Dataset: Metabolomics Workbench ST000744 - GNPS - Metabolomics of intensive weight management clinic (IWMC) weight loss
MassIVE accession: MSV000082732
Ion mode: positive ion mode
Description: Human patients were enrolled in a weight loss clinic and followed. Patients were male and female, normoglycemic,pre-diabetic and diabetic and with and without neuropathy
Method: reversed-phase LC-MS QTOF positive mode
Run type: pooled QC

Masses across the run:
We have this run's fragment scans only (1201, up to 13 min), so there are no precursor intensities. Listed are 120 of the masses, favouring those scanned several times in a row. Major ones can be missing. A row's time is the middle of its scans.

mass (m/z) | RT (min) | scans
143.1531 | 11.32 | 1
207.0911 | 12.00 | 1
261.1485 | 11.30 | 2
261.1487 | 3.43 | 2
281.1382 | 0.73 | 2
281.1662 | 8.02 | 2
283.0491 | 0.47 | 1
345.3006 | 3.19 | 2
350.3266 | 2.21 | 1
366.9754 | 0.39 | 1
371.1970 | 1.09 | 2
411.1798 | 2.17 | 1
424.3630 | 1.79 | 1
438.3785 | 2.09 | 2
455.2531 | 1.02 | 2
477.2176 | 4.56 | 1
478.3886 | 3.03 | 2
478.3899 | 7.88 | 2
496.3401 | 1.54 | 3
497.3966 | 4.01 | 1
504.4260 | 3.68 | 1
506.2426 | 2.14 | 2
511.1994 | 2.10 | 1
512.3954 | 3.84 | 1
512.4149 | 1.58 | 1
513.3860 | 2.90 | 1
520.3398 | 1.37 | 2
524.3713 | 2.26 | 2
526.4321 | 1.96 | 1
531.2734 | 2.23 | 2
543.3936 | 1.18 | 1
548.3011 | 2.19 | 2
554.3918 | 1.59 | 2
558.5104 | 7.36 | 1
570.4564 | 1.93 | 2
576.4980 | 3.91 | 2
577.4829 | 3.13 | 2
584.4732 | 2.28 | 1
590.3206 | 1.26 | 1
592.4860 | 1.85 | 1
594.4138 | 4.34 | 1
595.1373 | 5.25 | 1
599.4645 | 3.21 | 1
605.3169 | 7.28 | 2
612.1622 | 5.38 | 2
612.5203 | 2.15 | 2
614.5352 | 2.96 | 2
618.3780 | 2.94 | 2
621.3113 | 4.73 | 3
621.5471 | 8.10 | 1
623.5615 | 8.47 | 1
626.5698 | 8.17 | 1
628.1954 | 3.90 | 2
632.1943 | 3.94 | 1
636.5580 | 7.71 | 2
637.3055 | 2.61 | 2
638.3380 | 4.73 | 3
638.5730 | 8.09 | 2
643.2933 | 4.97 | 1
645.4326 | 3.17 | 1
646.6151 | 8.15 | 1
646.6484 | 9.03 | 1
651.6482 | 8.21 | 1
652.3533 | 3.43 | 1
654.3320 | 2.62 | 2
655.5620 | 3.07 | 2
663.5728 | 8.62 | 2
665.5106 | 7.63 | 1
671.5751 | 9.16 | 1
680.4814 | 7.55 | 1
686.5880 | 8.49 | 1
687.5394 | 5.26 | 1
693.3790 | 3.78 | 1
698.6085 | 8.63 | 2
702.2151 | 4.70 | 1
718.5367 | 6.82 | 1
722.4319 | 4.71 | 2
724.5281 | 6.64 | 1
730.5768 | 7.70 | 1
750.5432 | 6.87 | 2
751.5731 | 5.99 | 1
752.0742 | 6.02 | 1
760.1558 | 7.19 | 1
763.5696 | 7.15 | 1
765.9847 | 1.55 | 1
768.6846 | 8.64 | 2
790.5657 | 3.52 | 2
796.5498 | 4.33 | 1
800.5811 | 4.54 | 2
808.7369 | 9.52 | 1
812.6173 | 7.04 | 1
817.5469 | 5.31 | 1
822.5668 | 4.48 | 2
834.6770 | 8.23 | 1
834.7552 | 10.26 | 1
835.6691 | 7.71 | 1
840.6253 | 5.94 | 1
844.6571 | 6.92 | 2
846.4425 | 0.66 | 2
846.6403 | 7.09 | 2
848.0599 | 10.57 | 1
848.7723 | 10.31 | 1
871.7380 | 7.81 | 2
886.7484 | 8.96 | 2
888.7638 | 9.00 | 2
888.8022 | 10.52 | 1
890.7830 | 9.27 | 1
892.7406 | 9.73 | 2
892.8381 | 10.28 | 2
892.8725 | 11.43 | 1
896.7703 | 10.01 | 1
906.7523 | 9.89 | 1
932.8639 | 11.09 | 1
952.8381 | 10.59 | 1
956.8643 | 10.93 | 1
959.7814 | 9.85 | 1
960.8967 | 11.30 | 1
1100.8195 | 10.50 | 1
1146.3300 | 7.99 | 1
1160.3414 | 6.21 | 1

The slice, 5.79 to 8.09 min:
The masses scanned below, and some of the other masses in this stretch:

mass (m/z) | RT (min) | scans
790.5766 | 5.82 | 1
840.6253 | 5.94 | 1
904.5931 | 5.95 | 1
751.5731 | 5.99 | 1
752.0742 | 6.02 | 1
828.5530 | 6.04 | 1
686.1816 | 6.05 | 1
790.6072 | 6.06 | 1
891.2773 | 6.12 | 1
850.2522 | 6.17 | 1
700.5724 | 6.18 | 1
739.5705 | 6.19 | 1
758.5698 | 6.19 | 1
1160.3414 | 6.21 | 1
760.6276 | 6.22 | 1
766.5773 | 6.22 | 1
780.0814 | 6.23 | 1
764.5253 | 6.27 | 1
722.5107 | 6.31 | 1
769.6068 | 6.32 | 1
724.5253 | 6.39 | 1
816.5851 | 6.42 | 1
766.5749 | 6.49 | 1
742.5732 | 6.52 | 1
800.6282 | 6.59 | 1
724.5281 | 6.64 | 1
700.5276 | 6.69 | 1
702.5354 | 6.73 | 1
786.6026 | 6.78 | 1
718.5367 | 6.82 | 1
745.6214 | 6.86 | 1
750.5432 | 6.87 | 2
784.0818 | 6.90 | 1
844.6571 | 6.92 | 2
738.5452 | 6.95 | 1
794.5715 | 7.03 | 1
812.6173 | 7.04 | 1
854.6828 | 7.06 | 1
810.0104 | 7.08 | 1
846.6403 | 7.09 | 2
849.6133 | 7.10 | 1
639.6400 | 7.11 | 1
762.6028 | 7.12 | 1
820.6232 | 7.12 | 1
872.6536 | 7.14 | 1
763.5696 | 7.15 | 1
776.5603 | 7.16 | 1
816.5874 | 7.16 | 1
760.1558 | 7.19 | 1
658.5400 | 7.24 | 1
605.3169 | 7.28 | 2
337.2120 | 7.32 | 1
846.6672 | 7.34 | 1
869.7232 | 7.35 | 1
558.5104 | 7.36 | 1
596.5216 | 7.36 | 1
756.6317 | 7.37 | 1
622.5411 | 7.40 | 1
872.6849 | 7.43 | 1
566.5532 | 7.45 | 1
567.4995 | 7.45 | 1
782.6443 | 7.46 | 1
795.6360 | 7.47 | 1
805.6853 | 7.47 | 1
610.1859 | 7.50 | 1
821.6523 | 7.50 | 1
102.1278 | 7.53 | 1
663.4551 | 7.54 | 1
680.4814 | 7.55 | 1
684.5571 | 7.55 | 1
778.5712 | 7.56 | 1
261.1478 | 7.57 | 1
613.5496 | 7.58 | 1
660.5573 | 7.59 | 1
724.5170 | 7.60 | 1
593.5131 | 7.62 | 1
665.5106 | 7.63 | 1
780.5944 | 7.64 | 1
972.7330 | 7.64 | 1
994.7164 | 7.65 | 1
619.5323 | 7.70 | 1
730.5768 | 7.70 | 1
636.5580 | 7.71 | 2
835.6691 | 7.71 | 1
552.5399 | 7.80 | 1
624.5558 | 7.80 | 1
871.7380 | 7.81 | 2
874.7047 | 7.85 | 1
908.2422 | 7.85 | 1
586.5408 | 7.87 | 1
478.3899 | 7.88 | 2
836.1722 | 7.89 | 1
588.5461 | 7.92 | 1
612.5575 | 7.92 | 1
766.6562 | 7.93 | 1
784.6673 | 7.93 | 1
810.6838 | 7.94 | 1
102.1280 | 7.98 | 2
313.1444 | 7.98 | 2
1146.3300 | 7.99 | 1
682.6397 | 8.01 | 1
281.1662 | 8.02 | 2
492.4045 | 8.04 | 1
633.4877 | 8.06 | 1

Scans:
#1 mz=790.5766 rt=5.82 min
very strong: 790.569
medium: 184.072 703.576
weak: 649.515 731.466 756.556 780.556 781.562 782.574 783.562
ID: [M+H]+ of PC O-38:7, C46H80NO7P (rule-based lipid annotation).
Assigned peaks:
184.072: C5H15NO4P+
703.576: C44H80O4P+
790.569: C46H81NO7P+ (precursor)

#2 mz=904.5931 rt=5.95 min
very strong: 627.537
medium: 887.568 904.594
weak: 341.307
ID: Composition C47H87NO13P+; not identified further. Likely class: Glycerophospholipids.
Assigned peaks:
887.568: C47H84O13P+
904.594: C47H87NO13P+ (precursor)

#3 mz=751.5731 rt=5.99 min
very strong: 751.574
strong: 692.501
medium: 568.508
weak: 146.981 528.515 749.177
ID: [M+Na]+ of SM 36:2;O2, C41H81N2O6P.
Assigned peaks:
692.501: C38H72NNaO6P+
751.574: C41H81N2NaO6P+ (precursor)

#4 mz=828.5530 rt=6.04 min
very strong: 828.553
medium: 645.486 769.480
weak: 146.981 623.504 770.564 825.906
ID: Ion C46H80NNaO8P+, likely [M+Na]+ of C46H80NO8P; structure open.
Assigned peaks:
769.480: C43H71NaO8P+
828.553: C46H80NNaO8P+ (precursor)

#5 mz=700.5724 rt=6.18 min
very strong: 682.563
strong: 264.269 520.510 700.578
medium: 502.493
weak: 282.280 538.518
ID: Lipid: HexCer 18:1;O2/16:0 (C40H77NO8, [M+H]+).
Assigned peaks:
264.269: C18H34N+
520.510: C34H66NO2+
538.518: C34H68NO3+
682.563: C40H76NO7+
700.578: C40H78NO8+ (precursor)

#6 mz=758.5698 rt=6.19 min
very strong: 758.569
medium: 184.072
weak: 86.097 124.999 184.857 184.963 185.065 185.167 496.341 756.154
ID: [M+H]+ of PC 34:2, C42H80NO8P (rule-based lipid annotation). Sum composition; the individual chains are not resolved.
Assigned peaks:
86.097: C5H12N+
124.999: C2H6O4P+
184.072: C5H15NO4P+
496.341: C24H51NO7P+
758.569: C42H81NO8P+ (precursor)

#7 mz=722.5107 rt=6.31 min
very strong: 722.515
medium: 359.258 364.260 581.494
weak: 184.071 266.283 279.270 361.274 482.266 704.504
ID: Ion C41H73NO7P+, likely [M+H]+ of C41H72NO7P; structure open.
Assigned peaks:
266.283: C18H36N+
279.270: C19H35O+
359.258: C23H35O3+
482.266: C25H41NO6P+
581.494: C39H65O3+
704.504: C41H71NO6P+
722.515: C41H73NO7P+ (precursor)

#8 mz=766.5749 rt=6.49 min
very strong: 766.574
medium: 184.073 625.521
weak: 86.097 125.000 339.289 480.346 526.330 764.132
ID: [M+H]+ of PC O-36:5, C44H80NO7P (rule-based lipid annotation).
Assigned peaks:
125.000: C2H6O4P+
184.073: C5H15NO4P+
480.346: C24H51NO6P+
526.330: C28H49NO6P+
625.521: C41H69O4+
766.574: C44H81NO7P+ (precursor)

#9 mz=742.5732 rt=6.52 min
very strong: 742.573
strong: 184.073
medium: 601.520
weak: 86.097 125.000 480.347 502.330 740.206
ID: ether phosphatidylcholine; PC O-34:3; C42H80NO7P; [M+H]+.
Assigned peaks:
125.000: C2H6O4P+
184.073: C5H15NO4P+
480.347: C24H51NO6P+
502.330: C26H49NO6P+
601.520: C39H69O4+
742.573: C42H81NO7P+ (precursor)

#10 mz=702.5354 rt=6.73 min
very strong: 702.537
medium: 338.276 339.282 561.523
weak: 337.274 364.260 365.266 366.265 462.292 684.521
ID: Probably PE O-34:3, C39H74NO7P, as [M+H]+. What was isolated is the M+2 isotope of that ion.

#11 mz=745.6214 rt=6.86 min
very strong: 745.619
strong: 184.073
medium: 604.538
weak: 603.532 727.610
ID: [M+H]+ of SM 37:1;O2, C42H85N2O6P (rule-based lipid annotation). Sum composition; the individual chains are not resolved.
Assigned peaks:
184.073: C5H15NO4P+
727.610: C42H84N2O5P+
745.619: C42H86N2O6P+ (precursor)

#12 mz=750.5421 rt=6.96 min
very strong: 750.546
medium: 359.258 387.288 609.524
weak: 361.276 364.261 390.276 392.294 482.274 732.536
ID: Composition C43H77NO7P+; not identified further. Likely class: Glycerophospholipids.
Assigned peaks:
359.258: C23H35O3+
387.288: C25H39O3+
609.524: C41H69O3+
732.536: C43H75NO6P+
750.546: C43H77NO7P+ (precursor)

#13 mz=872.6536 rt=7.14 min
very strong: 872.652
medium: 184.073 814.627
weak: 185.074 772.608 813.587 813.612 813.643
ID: [M+H]+ of PC O-44:8, C52H90NO7P (rule-based lipid annotation).
Assigned peaks:
184.073: C5H15NO4P+
813.612: C50H86O6P+
814.627: C50H87O6P+•
872.652: C52H91NO7P+ (precursor)

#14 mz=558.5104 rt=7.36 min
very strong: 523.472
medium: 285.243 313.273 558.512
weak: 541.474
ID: Ion formula probably C33H68NO5+.
Assigned peaks:
285.243: C17H33O3+
313.273: C19H37O3+
523.472: C33H63O4+
558.512: C33H68NO5+ (precursor)

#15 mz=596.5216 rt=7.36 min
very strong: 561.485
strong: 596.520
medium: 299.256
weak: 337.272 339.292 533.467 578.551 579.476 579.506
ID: Ion formula probably C36H70NO5+.
Assigned peaks:
299.256: C18H35O3+
337.272: C21H37O3+
561.485: C36H65O4+
596.520: C36H70NO5+ (precursor)

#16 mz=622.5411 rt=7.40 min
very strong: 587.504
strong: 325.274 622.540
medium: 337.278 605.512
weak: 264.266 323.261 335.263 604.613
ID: Ion formula probably C38H72NO5+.
Assigned peaks:
325.274: C20H37O3+
587.504: C38H67O4+
605.512: C38H69O5+
622.540: C38H72NO5+ (precursor)

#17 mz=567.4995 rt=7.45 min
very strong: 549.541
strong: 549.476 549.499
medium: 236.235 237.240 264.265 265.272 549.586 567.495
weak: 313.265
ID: Composition C35H67O5+; not identified further. A better scan would help confirm this. Much of the strong signal is not assigned to this ion.

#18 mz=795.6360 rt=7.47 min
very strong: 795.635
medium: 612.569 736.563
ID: Ion C44H89N2NaO6P+, likely [M+Na]+ of C44H89N2O6P; structure open.
Assigned peaks:
736.563: C41H80NNaO6P+
795.635: C44H89N2NaO6P+ (precursor)

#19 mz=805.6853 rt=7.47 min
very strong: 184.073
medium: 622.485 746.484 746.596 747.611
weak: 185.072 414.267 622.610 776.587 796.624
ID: Ion formula probably C45H94N2O7P+.
Assigned peaks:
184.073: C5H15NO4P+
622.610: C40H80NO3+

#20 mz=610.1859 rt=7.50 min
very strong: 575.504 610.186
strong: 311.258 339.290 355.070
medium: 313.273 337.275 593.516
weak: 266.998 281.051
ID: Reads as siloxane background ion.

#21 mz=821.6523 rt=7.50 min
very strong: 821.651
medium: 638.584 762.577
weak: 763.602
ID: Probably SM 41:2;O2, C46H91N2O6P, as [M+Na]+.
Assigned peaks:
762.577: C43H82NNaO6P+
821.651: C46H91N2NaO6P+ (precursor)

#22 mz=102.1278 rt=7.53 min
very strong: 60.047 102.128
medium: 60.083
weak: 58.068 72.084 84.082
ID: Ion formula probably C6H16N+. Much of the strong signal is not assigned to this ion.

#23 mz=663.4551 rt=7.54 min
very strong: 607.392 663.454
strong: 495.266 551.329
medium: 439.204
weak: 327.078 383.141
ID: C42H63O4P, seen as [M+H]+. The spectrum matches Tris(2,4-di-tert-butylphenyl)phosphate, CC(C)(C)c1ccc(OP(=O)(Oc2ccc(C(C)(C)C)cc2C(C)(C)C)Oc2ccc(C(C)(C)C)cc2C(C)(C)C)c(C(C)(C)C)c1 (MSI level 2).
Assigned peaks:
383.141: C22H24O4P+
439.204: C26H32O4P+
495.266: C30H40O4P+
551.329: C34H48O4P+
607.392: C38H56O4P+
663.454: C42H64O4P+ (precursor)

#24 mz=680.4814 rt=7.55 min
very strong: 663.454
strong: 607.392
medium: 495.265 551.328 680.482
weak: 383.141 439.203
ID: Comes out with scan 23, and the two masses fit one molecule, C42H63O4P, as [M+H]+ there and [M+NH4]+ here. Likely Tris(2,4-di-tert-butylphenyl)phosphate, CC(C)(C)c1ccc(OP(=O)(Oc2ccc(C(C)(C)C)cc2C(C)(C)C)Oc2ccc(C(C)(C)C)cc2C(C)(C)C)c(C(C)(C)C)c1 (C42H63O4P, [M+NH4]+).
Possible structures for C42H63O4P [M+NH4]+ (probability):
73% Tris(2,4-di-tert-butylphenyl)phosphate, CC(C)(C)c1ccc(OP(=O)(Oc2ccc(C(C)(C)C)cc2C(C)(C)C)Oc2ccc(C(C)(C)C)cc2C(C)(C)C)c(C(C)(C)C)c1
4% tris(3,5-ditert-butylphenyl) phosphate, CC(C)(C)c1cc(OP(=O)(Oc2cc(C(C)(C)C)cc(C(C)(C)C)c2)Oc2cc(C(C)(C)C)cc(C(C)(C)C)c2)cc(C(C)(C)C)c1
23% other
Assigned peaks:
439.203: C26H32O4P+
495.265: C30H40O4P+
551.328: C34H48O4P+
607.392: C38H56O4P+
663.454: C42H64O4P+
680.482: C42H67NO4P+ (precursor)

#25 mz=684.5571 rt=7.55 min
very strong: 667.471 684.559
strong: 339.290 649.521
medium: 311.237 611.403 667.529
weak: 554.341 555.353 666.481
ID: Composition C43H74NO5+; not identified further.
Assigned peaks:
311.237: C22H31O+
339.290: C21H39O3+
649.521: C43H69O4+
667.529: C43H71O5+
684.559: C43H74NO5+ (precursor)

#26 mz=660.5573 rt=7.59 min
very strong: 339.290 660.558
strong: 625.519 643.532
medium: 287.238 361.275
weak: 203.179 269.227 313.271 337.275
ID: Lipid: DG 18:1_20:4 (C41H70O5, [M+NH4]+).
Assigned peaks:
203.179: C15H23+
269.227: C20H29+
287.238: C20H31O+
313.271: C19H37O3+
337.275: C21H37O3+
339.290: C21H39O3+
361.275: C23H37O3+
625.519: C41H69O4+
643.532: C41H71O5+
660.558: C41H74NO5+ (precursor)

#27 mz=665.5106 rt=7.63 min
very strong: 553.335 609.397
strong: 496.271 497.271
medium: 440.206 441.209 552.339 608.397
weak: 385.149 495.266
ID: Appears at about the same time as scan 26, and the two masses fit one molecule, C41H70O5, as [M+NH4]+ there and [M+Na]+ here. That would make the ion C41H70NaO5+.

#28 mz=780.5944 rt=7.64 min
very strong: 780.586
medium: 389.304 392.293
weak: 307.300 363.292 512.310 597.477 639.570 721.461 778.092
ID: A weak lead: PE O-40:5, C45H82NO7P, [M+H]+.
Assigned peaks:
307.300: C21H39O+
389.304: C25H41O3+
512.310: C27H47NO6P+
639.570: C43H75O3+
780.586: C45H83NO7P+ (precursor)

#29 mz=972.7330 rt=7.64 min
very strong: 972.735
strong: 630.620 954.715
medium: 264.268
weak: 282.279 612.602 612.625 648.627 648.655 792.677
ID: Hex2Cer 18:1;O2/24:1, C54H101NO13, [M+H]+ (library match).
Assigned peaks:
264.268: C18H34N+
282.279: C18H36NO+
630.620: C42H80NO2+
972.735: C54H102NO13+ (precursor)

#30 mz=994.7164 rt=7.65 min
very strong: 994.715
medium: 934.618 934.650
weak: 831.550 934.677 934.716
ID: Elutes with scan 29, and together they fit one molecule, C54H101NO13, as [M+H]+ there and [M+Na]+ here. The ion is then C54H101NNaO13+.

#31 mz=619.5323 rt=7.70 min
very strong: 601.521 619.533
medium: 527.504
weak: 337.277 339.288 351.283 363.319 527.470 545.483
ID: Ion formula probably C39H71O5+.
Assigned peaks:
339.288: C21H39O3+
527.504: C33H67O4+
601.521: C39H69O4+
619.533: C39H71O5+ (precursor)

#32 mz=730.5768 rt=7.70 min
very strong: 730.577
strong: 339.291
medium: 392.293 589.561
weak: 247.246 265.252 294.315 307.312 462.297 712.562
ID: A weak lead: PE O-36:2, C41H80NO7P, [M+H]+.
Assigned peaks:
462.297: C23H45NO6P+
730.577: C41H81NO7P+ (precursor)

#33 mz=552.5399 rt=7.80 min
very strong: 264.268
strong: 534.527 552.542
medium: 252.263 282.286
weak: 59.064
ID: A weak lead: Cer 35:1;O2, C35H69NO3, [M+H]+. A better scan would help confirm this.
Assigned peaks:
264.268: C18H34N+
534.527: C35H68NO2+

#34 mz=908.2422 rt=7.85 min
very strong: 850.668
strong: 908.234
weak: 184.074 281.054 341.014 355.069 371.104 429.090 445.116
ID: Reads as siloxane background ion. A better scan would help confirm this.

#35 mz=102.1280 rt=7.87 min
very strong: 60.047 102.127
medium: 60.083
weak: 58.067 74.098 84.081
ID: Ion formula probably C6H16N+. Much of the strong signal is not assigned to this ion.

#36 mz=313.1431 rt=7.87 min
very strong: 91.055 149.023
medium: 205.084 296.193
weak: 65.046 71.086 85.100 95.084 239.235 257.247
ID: [M+H]+ of C19H20O4; probably Benzyl butyl phthalate, CCCCOC(=O)c1ccccc1C(=O)OCc1ccccc1 or a near isomer. Likely class: Benzene and substituted derivatives. A better scan would help confirm this.
Assigned peaks:
71.086: C5H11+
91.055: C7H7+
149.023: C8H5O3+

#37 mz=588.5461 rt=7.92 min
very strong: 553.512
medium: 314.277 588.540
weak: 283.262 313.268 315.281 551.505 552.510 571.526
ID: Ion formula probably C35H72NO5+. What was isolated is the M+2 isotope of that ion.

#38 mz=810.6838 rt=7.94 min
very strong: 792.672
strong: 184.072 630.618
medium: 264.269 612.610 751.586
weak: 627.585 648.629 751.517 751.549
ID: Losses from the precursor: H2O to 792.672, C6H12O6 to 630.618.

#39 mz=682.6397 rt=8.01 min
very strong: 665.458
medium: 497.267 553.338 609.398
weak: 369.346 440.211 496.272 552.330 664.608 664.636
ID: Ion formula probably C42H84NO5+. Much of the strong signal is not assigned to this ion.

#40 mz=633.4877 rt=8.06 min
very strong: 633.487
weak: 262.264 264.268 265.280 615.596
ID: Ion formula probably C37H70KO5+. This ion alone may not settle the call.

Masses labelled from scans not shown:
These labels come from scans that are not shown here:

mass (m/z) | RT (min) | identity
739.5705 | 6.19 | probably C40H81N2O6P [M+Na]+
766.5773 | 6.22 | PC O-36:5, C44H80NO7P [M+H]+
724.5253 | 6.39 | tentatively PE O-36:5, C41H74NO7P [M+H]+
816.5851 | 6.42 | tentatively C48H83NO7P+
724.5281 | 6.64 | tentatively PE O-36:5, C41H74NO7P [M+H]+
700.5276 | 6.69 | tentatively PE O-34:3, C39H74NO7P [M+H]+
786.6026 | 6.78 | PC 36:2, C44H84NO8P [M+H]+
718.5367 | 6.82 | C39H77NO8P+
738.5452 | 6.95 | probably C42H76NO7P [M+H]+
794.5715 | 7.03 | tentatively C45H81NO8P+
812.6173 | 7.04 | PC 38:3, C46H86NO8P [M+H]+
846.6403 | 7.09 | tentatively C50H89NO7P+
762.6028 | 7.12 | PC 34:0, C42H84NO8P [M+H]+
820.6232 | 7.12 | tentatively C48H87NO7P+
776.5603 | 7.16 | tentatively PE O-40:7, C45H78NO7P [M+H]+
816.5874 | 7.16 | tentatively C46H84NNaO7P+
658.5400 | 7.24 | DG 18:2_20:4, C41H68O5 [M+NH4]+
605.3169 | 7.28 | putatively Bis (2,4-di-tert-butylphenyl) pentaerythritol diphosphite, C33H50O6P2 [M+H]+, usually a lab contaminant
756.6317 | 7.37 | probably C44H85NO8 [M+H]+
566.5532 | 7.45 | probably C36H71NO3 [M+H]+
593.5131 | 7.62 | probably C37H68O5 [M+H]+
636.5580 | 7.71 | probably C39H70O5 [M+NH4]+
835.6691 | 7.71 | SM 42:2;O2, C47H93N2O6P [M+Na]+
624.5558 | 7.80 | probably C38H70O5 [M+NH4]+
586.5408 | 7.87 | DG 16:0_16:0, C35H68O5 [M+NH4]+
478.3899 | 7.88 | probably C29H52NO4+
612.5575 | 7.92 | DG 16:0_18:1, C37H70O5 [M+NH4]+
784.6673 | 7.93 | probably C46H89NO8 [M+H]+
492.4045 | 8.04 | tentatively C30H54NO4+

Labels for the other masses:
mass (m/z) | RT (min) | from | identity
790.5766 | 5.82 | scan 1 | PC O-38:7, C46H80NO7P [M+H]+
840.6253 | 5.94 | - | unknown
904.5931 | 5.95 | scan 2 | C47H87NO13P+
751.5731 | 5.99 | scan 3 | SM 36:2;O2, C41H81N2O6P [M+Na]+
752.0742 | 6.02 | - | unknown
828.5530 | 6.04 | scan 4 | probably C46H80NO8P [M+Na]+
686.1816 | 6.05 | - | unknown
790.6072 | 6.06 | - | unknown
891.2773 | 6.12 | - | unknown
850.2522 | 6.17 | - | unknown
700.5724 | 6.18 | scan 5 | HexCer 18:1;O2/16:0, C40H77NO8 [M+H]+
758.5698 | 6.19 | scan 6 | PC 34:2, C42H80NO8P [M+H]+
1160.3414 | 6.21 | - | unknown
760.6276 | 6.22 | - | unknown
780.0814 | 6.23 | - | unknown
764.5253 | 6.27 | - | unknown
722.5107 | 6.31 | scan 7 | probably C41H72NO7P [M+H]+
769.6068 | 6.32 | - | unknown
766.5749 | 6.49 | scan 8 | PC O-36:5, C44H80NO7P [M+H]+
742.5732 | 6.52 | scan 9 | PC O-34:3, C42H80NO7P [M+H]+
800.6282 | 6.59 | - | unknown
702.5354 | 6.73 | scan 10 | perhaps an isotope peak of C39H75NO7P+
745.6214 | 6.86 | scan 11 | SM 37:1;O2, C42H85N2O6P [M+H]+
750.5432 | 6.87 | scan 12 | C43H77NO7P+
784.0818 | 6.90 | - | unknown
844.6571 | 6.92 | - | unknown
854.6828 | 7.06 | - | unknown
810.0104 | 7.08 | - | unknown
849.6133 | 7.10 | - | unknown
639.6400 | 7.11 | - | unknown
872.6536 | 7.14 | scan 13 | PC O-44:8, C52H90NO7P [M+H]+
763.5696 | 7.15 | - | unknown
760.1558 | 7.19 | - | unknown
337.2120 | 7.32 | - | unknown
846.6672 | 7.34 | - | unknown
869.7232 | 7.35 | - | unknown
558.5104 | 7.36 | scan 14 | tentatively C33H68NO5+
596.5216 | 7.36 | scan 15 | tentatively C36H70NO5+
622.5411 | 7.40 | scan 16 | tentatively C38H72NO5+
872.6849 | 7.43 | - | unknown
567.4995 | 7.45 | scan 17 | probably C35H67O5+ (the spectrum may be mixed)
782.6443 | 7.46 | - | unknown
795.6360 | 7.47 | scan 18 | probably C44H89N2O6P [M+Na]+
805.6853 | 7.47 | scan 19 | tentatively C45H94N2O7P+
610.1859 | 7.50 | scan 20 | probably a siloxane background ion
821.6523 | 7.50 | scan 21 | likely SM 41:2;O2, C46H91N2O6P [M+Na]+
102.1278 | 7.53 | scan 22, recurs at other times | tentatively C6H16N+ (the spectrum may be mixed) (perhaps background, or a peak's tail)
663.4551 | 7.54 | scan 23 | putatively Tris(2,4-di-tert-butylphenyl)phosphate, C42H63O4P [M+H]+, usually a lab contaminant
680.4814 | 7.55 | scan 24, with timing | probably [M+NH4]+ of the molecule that gives 663.4551 (putatively Tris(2,4-di-tert-butylphenyl)phosphate), usually a lab contaminant
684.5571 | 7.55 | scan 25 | C43H74NO5+
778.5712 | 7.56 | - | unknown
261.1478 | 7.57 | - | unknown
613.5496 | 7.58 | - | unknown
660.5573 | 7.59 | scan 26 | DG 18:1_20:4, C41H70O5 [M+NH4]+
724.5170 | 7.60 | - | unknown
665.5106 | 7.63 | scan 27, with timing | probably [M+Na]+ of the molecule that gives 660.5573 (DG 18:1_20:4)
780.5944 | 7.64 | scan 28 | tentatively PE O-40:5, C45H82NO7P [M+H]+
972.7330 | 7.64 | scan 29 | putatively Hex2Cer 18:1;O2/24:1, C54H101NO13 [M+H]+
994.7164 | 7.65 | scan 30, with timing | probably [M+Na]+ of the molecule that gives 972.7330 (putatively Hex2Cer 18:1;O2/24:1)
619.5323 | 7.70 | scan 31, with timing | probably [M+H]+ of the molecule that gives 636.5580 (C39H70O5)
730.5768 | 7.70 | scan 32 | tentatively PE O-36:2, C41H80NO7P [M+H]+
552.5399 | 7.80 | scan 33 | tentatively Cer 35:1;O2, C35H69NO3 [M+H]+
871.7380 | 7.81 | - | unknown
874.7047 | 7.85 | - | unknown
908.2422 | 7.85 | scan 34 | probably a siloxane background ion
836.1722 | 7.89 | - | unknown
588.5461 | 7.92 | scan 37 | perhaps an isotope peak of C35H72NO5+
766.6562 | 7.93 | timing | probably [M+H-H2O]+ of the molecule that gives 784.6673 (C46H89NO8)
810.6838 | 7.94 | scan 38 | unknown
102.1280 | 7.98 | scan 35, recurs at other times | tentatively C6H16N+ (the spectrum may be mixed) (perhaps background, or a peak's tail)
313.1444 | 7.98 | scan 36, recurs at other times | likely Benzyl butyl phthalate or an isomer, C19H20O4 [M+H]+, usually a lab contaminant (perhaps background, or a peak's tail)
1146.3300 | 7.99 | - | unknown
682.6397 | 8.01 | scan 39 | tentatively C42H84NO5+ (the spectrum may be mixed)
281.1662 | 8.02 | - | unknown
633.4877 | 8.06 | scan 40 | tentatively C37H70KO5+

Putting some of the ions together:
- At 7.54 min, 2 masses probably come from one molecule, putatively Tris(2,4-di-tert-butylphenyl)phosphate (C42H63O4P), usually a lab contaminant: 663.4551 [M+H]+ and 680.4814 [M+NH4]+.
- At 7.59 min, 2 masses probably come from one molecule, DG 18:1_20:4 (C41H70O5): 660.5573 [M+NH4]+ and 665.5106 [M+Na]+.
- At 7.64 min, 2 masses probably come from one molecule, putatively Hex2Cer 18:1;O2/24:1 (C54H101NO13): 972.7330 [M+H]+ and 994.7164 [M+Na]+.
- At 7.71 min, 2 masses probably come from one molecule, C39H70O5: 636.5580 [M+NH4]+ and 619.5323 [M+H]+.
- At 7.93 min, 2 masses probably come from one molecule, C46H89NO8: 784.6673 [M+H]+ and 766.6562 [M+H-H2O]+.